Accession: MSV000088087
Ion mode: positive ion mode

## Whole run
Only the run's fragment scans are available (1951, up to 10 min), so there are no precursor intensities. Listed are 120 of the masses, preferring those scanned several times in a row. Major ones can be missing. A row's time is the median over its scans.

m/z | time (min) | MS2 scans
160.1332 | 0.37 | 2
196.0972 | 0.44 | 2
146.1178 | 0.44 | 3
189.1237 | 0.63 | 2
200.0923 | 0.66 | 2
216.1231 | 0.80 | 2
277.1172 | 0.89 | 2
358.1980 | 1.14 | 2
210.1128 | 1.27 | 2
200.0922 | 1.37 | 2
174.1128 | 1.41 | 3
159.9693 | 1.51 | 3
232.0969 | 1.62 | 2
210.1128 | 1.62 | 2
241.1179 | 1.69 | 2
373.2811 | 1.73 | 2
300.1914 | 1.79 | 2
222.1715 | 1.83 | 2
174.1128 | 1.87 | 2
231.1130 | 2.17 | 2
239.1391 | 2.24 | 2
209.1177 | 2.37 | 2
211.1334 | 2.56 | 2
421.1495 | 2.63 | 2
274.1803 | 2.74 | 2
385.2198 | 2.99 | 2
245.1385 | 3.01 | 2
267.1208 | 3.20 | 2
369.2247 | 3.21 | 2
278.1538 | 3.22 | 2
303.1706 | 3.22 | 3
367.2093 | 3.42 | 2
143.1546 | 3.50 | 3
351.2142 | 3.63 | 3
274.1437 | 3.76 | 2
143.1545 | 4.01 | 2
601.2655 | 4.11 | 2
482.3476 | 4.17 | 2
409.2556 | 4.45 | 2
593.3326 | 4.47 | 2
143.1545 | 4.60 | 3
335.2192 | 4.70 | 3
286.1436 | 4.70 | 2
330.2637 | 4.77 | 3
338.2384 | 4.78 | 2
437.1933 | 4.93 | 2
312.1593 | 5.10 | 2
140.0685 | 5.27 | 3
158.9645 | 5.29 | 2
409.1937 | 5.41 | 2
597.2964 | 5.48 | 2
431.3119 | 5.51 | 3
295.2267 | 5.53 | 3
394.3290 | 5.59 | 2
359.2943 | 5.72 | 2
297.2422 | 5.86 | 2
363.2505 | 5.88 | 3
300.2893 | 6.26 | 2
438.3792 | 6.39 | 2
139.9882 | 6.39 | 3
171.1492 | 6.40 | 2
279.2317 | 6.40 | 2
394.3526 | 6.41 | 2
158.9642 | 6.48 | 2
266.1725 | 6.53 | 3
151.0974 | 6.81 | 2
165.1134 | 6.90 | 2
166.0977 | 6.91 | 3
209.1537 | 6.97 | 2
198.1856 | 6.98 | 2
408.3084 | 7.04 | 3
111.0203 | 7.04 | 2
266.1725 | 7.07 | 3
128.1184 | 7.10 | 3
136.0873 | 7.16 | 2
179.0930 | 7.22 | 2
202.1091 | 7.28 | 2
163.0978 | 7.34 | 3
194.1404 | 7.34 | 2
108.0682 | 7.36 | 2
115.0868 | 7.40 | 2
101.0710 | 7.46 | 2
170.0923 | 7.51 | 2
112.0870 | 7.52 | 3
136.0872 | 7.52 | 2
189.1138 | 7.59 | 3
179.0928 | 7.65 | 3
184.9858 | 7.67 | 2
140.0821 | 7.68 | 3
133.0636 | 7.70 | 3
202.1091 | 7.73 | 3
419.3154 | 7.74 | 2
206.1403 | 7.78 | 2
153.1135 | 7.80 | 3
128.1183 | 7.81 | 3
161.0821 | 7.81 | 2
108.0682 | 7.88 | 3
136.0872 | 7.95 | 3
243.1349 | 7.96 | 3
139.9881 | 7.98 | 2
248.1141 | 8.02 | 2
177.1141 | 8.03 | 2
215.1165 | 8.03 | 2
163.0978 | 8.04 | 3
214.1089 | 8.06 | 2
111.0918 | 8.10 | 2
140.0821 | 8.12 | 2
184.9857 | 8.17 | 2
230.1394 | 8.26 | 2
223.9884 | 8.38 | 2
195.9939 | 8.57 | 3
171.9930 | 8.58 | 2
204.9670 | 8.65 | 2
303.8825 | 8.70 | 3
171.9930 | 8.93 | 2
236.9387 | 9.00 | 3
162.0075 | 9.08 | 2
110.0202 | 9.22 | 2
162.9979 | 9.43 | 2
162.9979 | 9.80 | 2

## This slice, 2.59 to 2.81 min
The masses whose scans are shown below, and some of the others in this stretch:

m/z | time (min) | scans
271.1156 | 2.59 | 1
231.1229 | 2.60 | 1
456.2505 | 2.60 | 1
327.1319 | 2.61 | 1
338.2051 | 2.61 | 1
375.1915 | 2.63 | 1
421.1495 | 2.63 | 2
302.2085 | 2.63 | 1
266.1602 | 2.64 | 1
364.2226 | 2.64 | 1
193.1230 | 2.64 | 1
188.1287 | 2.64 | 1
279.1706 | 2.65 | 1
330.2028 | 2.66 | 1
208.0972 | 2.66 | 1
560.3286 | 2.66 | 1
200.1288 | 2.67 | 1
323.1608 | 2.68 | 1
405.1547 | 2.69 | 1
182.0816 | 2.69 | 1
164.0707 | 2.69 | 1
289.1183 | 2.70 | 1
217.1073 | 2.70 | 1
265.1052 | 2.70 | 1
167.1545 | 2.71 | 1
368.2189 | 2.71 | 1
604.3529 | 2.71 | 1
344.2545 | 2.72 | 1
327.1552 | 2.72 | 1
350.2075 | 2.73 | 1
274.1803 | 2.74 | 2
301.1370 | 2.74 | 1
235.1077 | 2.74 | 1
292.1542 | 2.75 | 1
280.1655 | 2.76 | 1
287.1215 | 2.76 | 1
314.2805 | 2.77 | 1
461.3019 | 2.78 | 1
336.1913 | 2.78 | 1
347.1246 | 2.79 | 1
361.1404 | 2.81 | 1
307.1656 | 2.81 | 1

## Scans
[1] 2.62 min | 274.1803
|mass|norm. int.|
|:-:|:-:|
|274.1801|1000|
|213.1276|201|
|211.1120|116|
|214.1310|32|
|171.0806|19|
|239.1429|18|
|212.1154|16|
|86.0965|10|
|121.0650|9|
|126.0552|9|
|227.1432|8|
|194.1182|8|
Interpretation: Ion formula C17H24NO2+; adduct and structure open. (p = 0.95).
Peak assignments: 86.0965: C5H12N+ (C12H12O2 lost); 121.0650: C8H9O+ (C9H15NO lost); 126.0552: C6H8NO2+ (C11H16 lost); 171.0806: C12H11O+ (C5H13NO lost); 194.1182: C11H16NO2+ (C6H8 lost); 211.1120: C15H15O+; 213.1276: C15H17O+ (C2H7NO lost); 227.1432: C16H19O+ (CH5NO lost); 239.1429: C17H19O+ (H2O + NH3 lost); 274.1801: precursor

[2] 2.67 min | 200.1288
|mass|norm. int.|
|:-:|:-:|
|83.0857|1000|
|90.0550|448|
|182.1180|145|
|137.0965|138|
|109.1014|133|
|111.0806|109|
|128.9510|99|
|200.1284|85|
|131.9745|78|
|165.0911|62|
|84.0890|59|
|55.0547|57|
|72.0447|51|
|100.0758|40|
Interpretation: Tentative composition C10H18NO3+. (p = 0.54).
Peak assignments: 55.0547: C4H7+ (C6H11NO3 lost); 72.0447: C3H6NO+ (C7H12O2 lost); 83.0857: C6H11+ (C4H7NO3 lost); 90.0550: C3H8NO2+ (C7H10O lost); 100.0758: C5H10NO+ (C5H8O2 lost); 109.1014: C8H13+ (C2H5NO3 lost); 111.0806: C7H11O+ (C3H7NO2 lost); 137.0965: C9H13O+ (CH5NO2 lost); 165.0911: C10H13O2+ (H2O + NH3 lost); 182.1180: C10H16NO2+ (H2O lost); 200.1284: precursor
Chance of each structure for C10H17NO3 [M+H]+: 3-(cyclohexanecarbonylamino)propanoic acid, O=C(O)CCNC(=O)C1CCCCC1: 10%; 2-(cyclohexanecarbonylamino)propanoic acid, CC(NC(=O)C1CCCCC1)C(=O)O: 3%; not listed: 87%

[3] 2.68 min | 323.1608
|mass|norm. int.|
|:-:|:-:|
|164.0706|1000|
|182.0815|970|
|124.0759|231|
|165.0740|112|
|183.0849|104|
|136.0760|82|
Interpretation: Tentative composition C16H23N2O5+. (p = 0.51).
Peak assignments: 124.0759: C7H10NO+ (C9H13NO4 lost); 136.0760: C8H10NO+ (C8H13NO4 lost); 164.0706: C9H10NO2+ (C7H13NO3 lost); 182.0815: C9H12NO3+ (C7H11NO2 lost)

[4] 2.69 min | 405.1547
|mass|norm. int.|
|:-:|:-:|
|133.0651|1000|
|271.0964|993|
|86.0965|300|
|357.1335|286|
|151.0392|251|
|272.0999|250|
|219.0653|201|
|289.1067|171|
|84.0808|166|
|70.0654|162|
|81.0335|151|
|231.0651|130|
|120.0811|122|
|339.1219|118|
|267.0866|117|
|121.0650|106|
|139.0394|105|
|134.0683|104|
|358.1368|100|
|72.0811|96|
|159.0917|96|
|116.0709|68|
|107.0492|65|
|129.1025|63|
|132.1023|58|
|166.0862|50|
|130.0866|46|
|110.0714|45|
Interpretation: Small ions: 159.0917 C10H11N2+, 139.0394 C7H7O3+, 132.1023 C6H14NO2+, 129.1025 C6H13N2O+, 121.0650 C8H9O+, 120.0811 C8H10N+, 116.0709 C5H10NO2+, 107.0492 C7H7O+, 86.0965 C5H12N+, 84.0808 C5H10N+, 81.0335 C5H5O+, 72.0811 C4H10N+, 70.0654 C4H8N+. Commonly read as 86.0965 (leucine or isoleucine immonium), 84.0808 (lysine or pipecolate immonium), 70.0654 (proline immonium), though other structures fit.

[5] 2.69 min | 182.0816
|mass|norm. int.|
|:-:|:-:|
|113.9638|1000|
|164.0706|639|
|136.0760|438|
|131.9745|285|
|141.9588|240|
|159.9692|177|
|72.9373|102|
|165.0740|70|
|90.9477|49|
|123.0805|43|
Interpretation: Tentative composition C9H12NO3+. Some main peaks are unassigned, so the spectrum may be mixed.

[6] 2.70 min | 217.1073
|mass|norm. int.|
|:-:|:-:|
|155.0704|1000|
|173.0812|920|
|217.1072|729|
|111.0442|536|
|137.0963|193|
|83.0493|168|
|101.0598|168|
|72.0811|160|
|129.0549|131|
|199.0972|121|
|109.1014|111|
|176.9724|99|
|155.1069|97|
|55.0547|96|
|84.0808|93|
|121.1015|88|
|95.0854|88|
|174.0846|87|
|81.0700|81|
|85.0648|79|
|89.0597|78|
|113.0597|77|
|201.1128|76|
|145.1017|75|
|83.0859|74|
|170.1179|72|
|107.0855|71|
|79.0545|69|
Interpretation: Tentative composition C10H17O5+. (p = 0.76).
Peak assignments: 55.0547: C4H7+ (C6H10O5 lost); 79.0545: C6H7+ (C4H10O5 lost); 81.0700: C6H9+ (C4H8O5 lost); 83.0493: C5H7O+ (C5H10O4 lost); 83.0859: C6H11+ (C4H6O5 lost); 85.0648: C5H9O+ (C5H8O4 lost); 89.0597: C4H9O2+ (C6H8O3 lost); 95.0854: C7H11+ (C3H6O5 lost); 101.0598: C5H9O2+ (C5H8O3 lost); 107.0855: C8H11+ (C2H6O5 lost); 109.1014: C8H13+ (C2H4O5 lost); 111.0442: C6H7O2+ (C4H10O3 lost); 113.0597: C6H9O2+ (C4H8O3 lost); 121.1015: C9H13+ (CH4O5 lost); 129.0549: C6H9O3+ (C4H8O2 lost); 137.0963: C9H13O+ (CH4O4 lost); 155.0704: C8H11O3+ (C2H6O2 lost); 155.1069: C9H15O2+ (CH2O3 lost); 173.0812: C8H13O4+ (C2H4O lost); 199.0972: C10H15O4+ (H2O lost); 217.1072: precursor

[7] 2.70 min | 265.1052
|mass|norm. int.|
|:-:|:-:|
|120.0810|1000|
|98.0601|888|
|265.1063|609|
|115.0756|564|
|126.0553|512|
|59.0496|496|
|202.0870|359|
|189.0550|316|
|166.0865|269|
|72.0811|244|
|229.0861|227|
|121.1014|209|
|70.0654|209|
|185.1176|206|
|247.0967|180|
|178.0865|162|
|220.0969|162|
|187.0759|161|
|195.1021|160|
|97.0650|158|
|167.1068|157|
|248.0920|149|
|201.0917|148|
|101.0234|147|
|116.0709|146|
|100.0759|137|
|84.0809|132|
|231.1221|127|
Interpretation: Small ions: 126.0553 C6H8NO2+, 121.1014 C9H13+, 120.0810 C8H10N+, 116.0709 C5H10NO2+, 115.0756 C6H11O2+, 101.0234 C4H5O3+, 100.0759 C5H10NO+, 98.0601 C5H8NO+, 97.0650 C6H9O+, 84.0809 C5H10N+, 72.0811 C4H10N+, 70.0654 C4H8N+, 59.0496 C3H7O+. Commonly read as 120.0810 (phenylalanine immonium), 70.0654 (proline immonium), though other structures fit.

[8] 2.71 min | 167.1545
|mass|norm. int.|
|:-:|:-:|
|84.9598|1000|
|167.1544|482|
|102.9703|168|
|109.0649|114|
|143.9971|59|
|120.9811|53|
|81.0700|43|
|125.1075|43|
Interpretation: Tentative composition C10H19N2+. The call may need more than this one scan. Some main peaks are unassigned, so the spectrum may be mixed.

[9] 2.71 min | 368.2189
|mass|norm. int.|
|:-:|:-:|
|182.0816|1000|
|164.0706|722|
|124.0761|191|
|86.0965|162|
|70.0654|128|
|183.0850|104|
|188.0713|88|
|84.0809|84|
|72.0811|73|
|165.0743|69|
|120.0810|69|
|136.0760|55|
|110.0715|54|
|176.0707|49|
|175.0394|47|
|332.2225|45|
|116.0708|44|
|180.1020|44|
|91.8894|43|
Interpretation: Small ions: 136.0760 C8H10NO+, 124.0761 C7H10NO+, 120.0810 C8H10N+, 110.0715 C5H8N3+, 86.0965 C5H12N+, 84.0809 C5H10N+, 72.0811 C4H10N+, 70.0654 C4H8N+. Commonly read as 86.0965 (leucine or isoleucine immonium), though other structures fit.

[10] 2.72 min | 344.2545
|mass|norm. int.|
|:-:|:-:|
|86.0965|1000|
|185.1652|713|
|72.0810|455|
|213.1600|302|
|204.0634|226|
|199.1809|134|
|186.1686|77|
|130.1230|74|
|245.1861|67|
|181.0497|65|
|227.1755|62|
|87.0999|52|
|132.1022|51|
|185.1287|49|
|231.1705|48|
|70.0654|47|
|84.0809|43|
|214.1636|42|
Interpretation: C17H34N3O4+; most likely C17H33N3O4 as [M+H]+. No structure assigned. (p = 0.97).
Peak assignments: 70.0654: C4H8N+; 72.0810: C4H10N+; 84.0809: C5H10N+; 86.0965: C5H12N+; 130.1230: C7H16NO+; 132.1022: C6H14NO2+; 181.0497: C9H9O4+; 185.1287: C9H17N2O2+ (C8H17NO2 lost); 185.1652: C10H21N2O+ (C7H13NO3 lost); 199.1809: C11H23N2O+ (C6H11NO3 lost); 213.1600: C11H21N2O2+ (C6H13NO2 lost); 227.1755: C12H23N2O2+ (C5H11NO2 lost); 231.1705: C11H23N2O3+ (C6H11NO lost); 245.1861: C12H25N2O3+ (C5H9NO lost)
Chance of each structure for C17H33N3O4 [M+H]+: Val-Ile-Ile, CCC(C)C(NC(=O)C(NC(=O)C(N)C(C)C)C(C)CC)C(=O)O: 6%; Val-Ile-Leu, CCC(C)C(NC(=O)C(N)C(C)C)C(=O)NC(CC(C)C)C(=O)O: 4%; Val-Leu-Ile, CCC(C)C(NC(=O)C(CC(C)C)NC(=O)C(N)C(C)C)C(=O)O: 3%; not listed: 87%

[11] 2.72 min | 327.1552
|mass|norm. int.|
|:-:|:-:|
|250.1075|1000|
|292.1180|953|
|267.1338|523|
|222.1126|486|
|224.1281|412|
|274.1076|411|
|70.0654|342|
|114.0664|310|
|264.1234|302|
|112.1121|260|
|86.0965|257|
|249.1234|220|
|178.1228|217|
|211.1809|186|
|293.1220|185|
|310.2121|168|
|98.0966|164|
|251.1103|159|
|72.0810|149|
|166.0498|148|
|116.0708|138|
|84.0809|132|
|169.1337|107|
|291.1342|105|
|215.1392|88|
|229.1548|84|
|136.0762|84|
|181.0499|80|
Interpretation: Tentative composition C15H23N2O6+. (p = 0.52).
Peak assignments: 70.0654: C4H8N+; 72.0810: C4H10N+; 84.0809: C5H10N+; 86.0965: C5H12N+; 98.0966: C6H12N+; 112.1121: C7H14N+; 116.0708: C5H10NO2+; 136.0762: C8H10NO+ (C7H13NO5 lost); 166.0498: C8H8NO3+ (C7H15NO3 lost); 169.1337: C9H17N2O+ (C6H6O5 lost); 178.1228: C11H16NO+ (C4H7NO5 lost); 181.0499: C9H9O4+ (C6H14N2O2 lost); 211.1809: C12H23N2O+ (C3O5 lost); 215.1392: C10H19N2O3+ (C5H4O3 lost); 222.1126: C12H16NO3+ (C3H7NO3 lost); 224.1281: C12H18NO3+ (C3H5NO3 lost); 229.1548: C11H21N2O3+ (C4H2O3 lost); 249.1234: C13H17N2O3+ (C2H6O3 lost); 250.1075: C13H16NO4+ (C2H7NO2 lost); 264.1234: C14H18NO4+ (CH5NO2 lost); 267.1338: C13H19N2O4+ (C2H4O2 lost); 274.1076: C15H16NO4+ (2 H2O + NH3 lost); 291.1342: C15H19N2O4+ (2 H2O lost); 292.1180: C15H18NO5+ (H2O + NH3 lost)

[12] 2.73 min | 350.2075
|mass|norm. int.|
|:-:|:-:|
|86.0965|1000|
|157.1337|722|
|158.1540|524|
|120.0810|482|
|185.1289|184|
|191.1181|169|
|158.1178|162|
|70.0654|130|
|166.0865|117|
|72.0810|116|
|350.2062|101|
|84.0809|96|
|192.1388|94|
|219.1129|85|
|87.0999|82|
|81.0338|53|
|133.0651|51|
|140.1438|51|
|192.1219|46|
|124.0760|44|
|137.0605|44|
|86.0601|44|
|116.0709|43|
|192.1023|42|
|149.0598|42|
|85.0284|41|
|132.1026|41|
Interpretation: [M+H]+ of C18H27N3O4; a weak lead is Ala-Ile-Phe, CCC(C)C(NC(=O)C(C)N)C(=O)NC(Cc1ccccc1)C(=O)O or something close to it. (p = 0.50).
Peak assignments: 70.0654: C4H8N+; 72.0810: C4H10N+; 81.0338: C5H5O+; 84.0809: C5H10N+; 85.0284: C4H5O2+; 86.0601: C4H8NO+; 86.0965: C5H12N+; 116.0709: C5H10NO2+; 120.0810: C8H10N+; 124.0760: C7H10NO+; 132.1026: C6H14NO2+; 133.0651: C9H9O+; 137.0605: C8H9O2+; 140.1438: C9H18N+; 149.0598: C9H9O2+; 157.1337: C8H17N2O+ (C10H11NO3 lost); 158.1178: C8H16NO2+ (C10H12N2O2 lost); 158.1540: C9H20NO+ (C9H8N2O3 lost); 166.0865: C9H12NO2+ (C9H16N2O2 lost); 185.1289: C9H17N2O2+ (C9H11NO2 lost); 191.1181: C11H15N2O+ (C7H13NO3 lost); 192.1023: C11H14NO2+ (C7H14N2O2 lost); 192.1388: C12H18NO+ (C6H10N2O3 lost); 219.1129: C12H15N2O2+ (C6H13NO2 lost); 350.2062: precursor

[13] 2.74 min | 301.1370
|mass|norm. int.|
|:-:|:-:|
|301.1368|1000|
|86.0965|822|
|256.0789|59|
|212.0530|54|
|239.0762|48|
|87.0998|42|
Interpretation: [M+H]+ of C17H20N2OS; a weak lead is Promethazine sulfoxide, CC(CN1c2ccccc2S(=O)c2ccccc21)N(C)C or something close to it. (p = 0.51).
Peak assignments: 86.0965: C5H12N+; 212.0530: C13H10NS+ (C4H11NO lost); 256.0789: C15H14NOS+ (C2H7N lost); 301.1368: precursor
Chance of each structure for C17H20N2OS [M+H]+: Promethazine sulfoxide, CC(CN1c2ccccc2S(=O)c2ccccc21)N(C)C: 41%; promazine sulfoxide, CN(C)CCCN1c2ccccc2S(=O)c2ccccc21: 10%; CN(C)CCC[N+]1([O-])c2ccccc2Sc2ccccc21: 6%; not listed: 43%

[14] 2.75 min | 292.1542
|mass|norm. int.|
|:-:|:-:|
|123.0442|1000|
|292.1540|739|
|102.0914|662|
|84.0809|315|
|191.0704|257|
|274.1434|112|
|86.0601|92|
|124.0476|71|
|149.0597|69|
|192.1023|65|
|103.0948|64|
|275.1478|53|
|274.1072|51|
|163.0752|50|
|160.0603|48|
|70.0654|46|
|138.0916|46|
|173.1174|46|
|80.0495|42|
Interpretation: Ion formula C16H22NO4+; adduct and structure open. (p = 0.99).
Peak assignments: 70.0654: C4H8N+; 80.0495: C5H6N+; 84.0809: C5H10N+; 86.0601: C4H8NO+; 102.0914: C5H12NO+ (C11H10O3 lost); 123.0442: C7H7O2+ (C9H15NO2 lost); 138.0916: C8H12NO+ (C8H10O3 lost); 149.0597: C9H9O2+ (C7H13NO2 lost); 160.0603: C6H10NO4+ (C10H12 lost); 163.0752: C10H11O2+ (C6H11NO2 lost); 173.1174: C9H17O3+ (C7H5NO lost); 191.0704: C11H11O3+ (C5H11NO lost); 192.1023: C11H14NO2+ (C5H8O2 lost); 274.1434: C16H20NO3+ (H2O lost); 292.1540: precursor

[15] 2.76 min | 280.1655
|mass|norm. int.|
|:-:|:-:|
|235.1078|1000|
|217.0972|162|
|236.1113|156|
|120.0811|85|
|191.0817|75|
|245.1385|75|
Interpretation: Tentative composition C14H22N3O3+. (p = 0.86).
Peak assignments: 120.0811: C8H10N+ (C6H12N2O3 lost); 191.0817: C10H11N2O2+ (C4H11NO lost); 217.0972: C12H13N2O2+; 235.1078: C12H15N2O3+ (C2H7N lost)

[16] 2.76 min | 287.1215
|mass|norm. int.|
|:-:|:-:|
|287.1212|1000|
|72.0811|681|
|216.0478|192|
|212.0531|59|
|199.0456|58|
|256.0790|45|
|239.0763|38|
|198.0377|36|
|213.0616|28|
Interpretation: Likely metal adduct ion. (p = 0.61)

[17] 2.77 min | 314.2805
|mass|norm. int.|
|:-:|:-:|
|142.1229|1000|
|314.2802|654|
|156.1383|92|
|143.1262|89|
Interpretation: C17H36N3O2+; most likely C17H35N3O2 as [M+H]+. No structure assigned. (p = 0.90).
Peak assignments: 142.1229: C8H16NO+ (C9H20N2O lost); 156.1383: C9H18NO+ (C8H18N2O lost); 314.2802: precursor

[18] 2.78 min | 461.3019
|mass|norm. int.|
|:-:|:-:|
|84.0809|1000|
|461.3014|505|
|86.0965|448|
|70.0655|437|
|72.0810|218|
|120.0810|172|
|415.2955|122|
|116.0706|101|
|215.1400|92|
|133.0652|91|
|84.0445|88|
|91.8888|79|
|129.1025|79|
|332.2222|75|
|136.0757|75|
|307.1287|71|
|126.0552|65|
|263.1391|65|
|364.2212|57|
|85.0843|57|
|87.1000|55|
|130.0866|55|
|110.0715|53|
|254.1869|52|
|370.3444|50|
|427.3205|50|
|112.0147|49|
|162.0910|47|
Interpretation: Tentative composition C26H41N2O5+. This scan alone may not settle the call. (p = 0.56).
Peak assignments: 70.0655: C4H8N+; 72.0810: C4H10N+; 84.0445: C4H6NO+; 84.0809: C5H10N+; 86.0965: C5H12N+; 116.0706: C5H10NO2+; 120.0810: C8H10N+; 126.0552: C6H8NO2+; 129.1025: C6H13N2O+; 130.0866: C6H12NO2+; 133.0652: C9H9O+; 136.0757: C8H10NO+; 162.0910: C10H12NO+; 215.1400: C10H19N2O3+; 263.1391: C14H19N2O3+ (C12H22O2 lost); 307.1287: C15H19N2O5+ (C11H22 lost); 332.2222: C20H30NO3+ (C6H11NO2 lost); 415.2955: C25H39N2O3+ (CH2O2 lost); 461.3014: precursor

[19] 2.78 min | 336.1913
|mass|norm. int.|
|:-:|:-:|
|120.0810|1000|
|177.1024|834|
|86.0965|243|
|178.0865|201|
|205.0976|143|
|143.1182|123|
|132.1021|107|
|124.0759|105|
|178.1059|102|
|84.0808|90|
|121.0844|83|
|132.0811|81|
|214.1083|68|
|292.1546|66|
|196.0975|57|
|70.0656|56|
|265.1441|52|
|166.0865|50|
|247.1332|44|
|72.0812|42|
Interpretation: [M+H]+ of C17H25N3O4; a weak lead is Gly-Leu-Phe, CC(C)CC(NC(=O)CN)C(=O)NC(Cc1ccccc1)C(=O)O or something close to it. (p = 0.51).
Peak assignments: 70.0656: C4H8N+; 72.0812: C4H10N+; 84.0808: C5H10N+; 86.0965: C5H12N+; 120.0810: C8H10N+; 124.0759: C7H10NO+; 132.0811: C9H10N+; 132.1021: C6H14NO2+; 143.1182: C7H15N2O+ (C10H11NO3 lost); 166.0865: C9H12NO2+ (C8H14N2O2 lost); 177.1024: C10H13N2O+ (C7H13NO3 lost); 178.0865: C10H12NO2+ (C7H14N2O2 lost); 196.0975: C10H14NO3+ (C7H12N2O lost); 205.0976: C11H13N2O2+ (C6H13NO2 lost); 214.1083: C10H16NO4+ (C7H10N2 lost); 247.1332: C15H19O3+ (C2H7N3O lost); 265.1441: C15H21O4+ (C2H5N3 lost); 292.1546: C16H22NO4+ (CH4N2 lost)
Chance of each structure for C17H25N3O4 [M+H]+: Gly-Leu-Phe, CC(C)CC(NC(=O)CN)C(=O)NC(Cc1ccccc1)C(=O)O: 28%; Gly-Phe-Leu, CC(C)CC(NC(=O)C(Cc1ccccc1)NC(=O)CN)C(=O)O: 5%; Gly-Phe-Ile, CCC(C)C(NC(=O)C(Cc1ccccc1)NC(=O)CN)C(=O)O: 5%; Gly-Ile-Phe, CCC(C)C(NC(=O)CN)C(=O)NC(Cc1ccccc1)C(=O)O: 5%; not listed: 57%

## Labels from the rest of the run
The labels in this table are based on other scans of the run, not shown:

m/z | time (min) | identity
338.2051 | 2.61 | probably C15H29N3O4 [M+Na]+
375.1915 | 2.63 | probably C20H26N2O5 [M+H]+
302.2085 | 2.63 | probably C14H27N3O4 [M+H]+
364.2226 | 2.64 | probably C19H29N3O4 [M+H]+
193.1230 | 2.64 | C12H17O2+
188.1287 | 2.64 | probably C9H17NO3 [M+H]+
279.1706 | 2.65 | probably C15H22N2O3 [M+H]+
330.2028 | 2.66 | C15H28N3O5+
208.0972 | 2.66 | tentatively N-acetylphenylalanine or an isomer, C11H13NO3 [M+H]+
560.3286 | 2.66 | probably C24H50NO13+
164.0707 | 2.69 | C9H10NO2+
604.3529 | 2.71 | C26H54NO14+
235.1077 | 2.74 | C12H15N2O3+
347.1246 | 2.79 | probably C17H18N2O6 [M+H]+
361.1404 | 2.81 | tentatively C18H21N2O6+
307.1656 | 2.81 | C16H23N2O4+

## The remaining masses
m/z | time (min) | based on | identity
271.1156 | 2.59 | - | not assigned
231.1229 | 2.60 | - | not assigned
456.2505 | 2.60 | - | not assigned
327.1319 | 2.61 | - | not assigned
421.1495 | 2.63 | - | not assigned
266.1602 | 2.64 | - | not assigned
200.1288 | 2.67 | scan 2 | tentatively C10H18NO3+
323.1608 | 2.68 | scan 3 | tentatively C16H23N2O5+
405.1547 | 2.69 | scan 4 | not assigned
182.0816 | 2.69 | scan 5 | tentatively C9H12NO3+ (the spectrum may be mixed)
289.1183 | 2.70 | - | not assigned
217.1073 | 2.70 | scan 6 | tentatively C10H17O5+
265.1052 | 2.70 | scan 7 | not assigned
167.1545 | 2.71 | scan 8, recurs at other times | tentatively C10H19N2+ (the spectrum may be mixed) (perhaps background, or a peak's tail)
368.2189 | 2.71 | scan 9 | not assigned
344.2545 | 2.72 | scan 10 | probably C17H33N3O4 [M+H]+
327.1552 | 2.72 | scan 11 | tentatively C15H23N2O6+
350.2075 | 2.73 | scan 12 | tentatively Ala-Ile-Phe or an isomer, C18H27N3O4 [M+H]+
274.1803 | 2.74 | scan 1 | C17H24NO2+
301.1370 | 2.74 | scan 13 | tentatively Promethazine sulfoxide or an isomer, C17H20N2OS [M+H]+
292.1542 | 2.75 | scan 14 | C16H22NO4+
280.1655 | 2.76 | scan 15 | tentatively C14H22N3O3+
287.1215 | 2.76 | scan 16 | probably a metal adduct ion
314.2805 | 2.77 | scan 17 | probably C17H35N3O2 [M+H]+
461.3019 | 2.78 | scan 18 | tentatively C26H41N2O5+
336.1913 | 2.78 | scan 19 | tentatively Gly-Leu-Phe or an isomer, C17H25N3O4 [M+H]+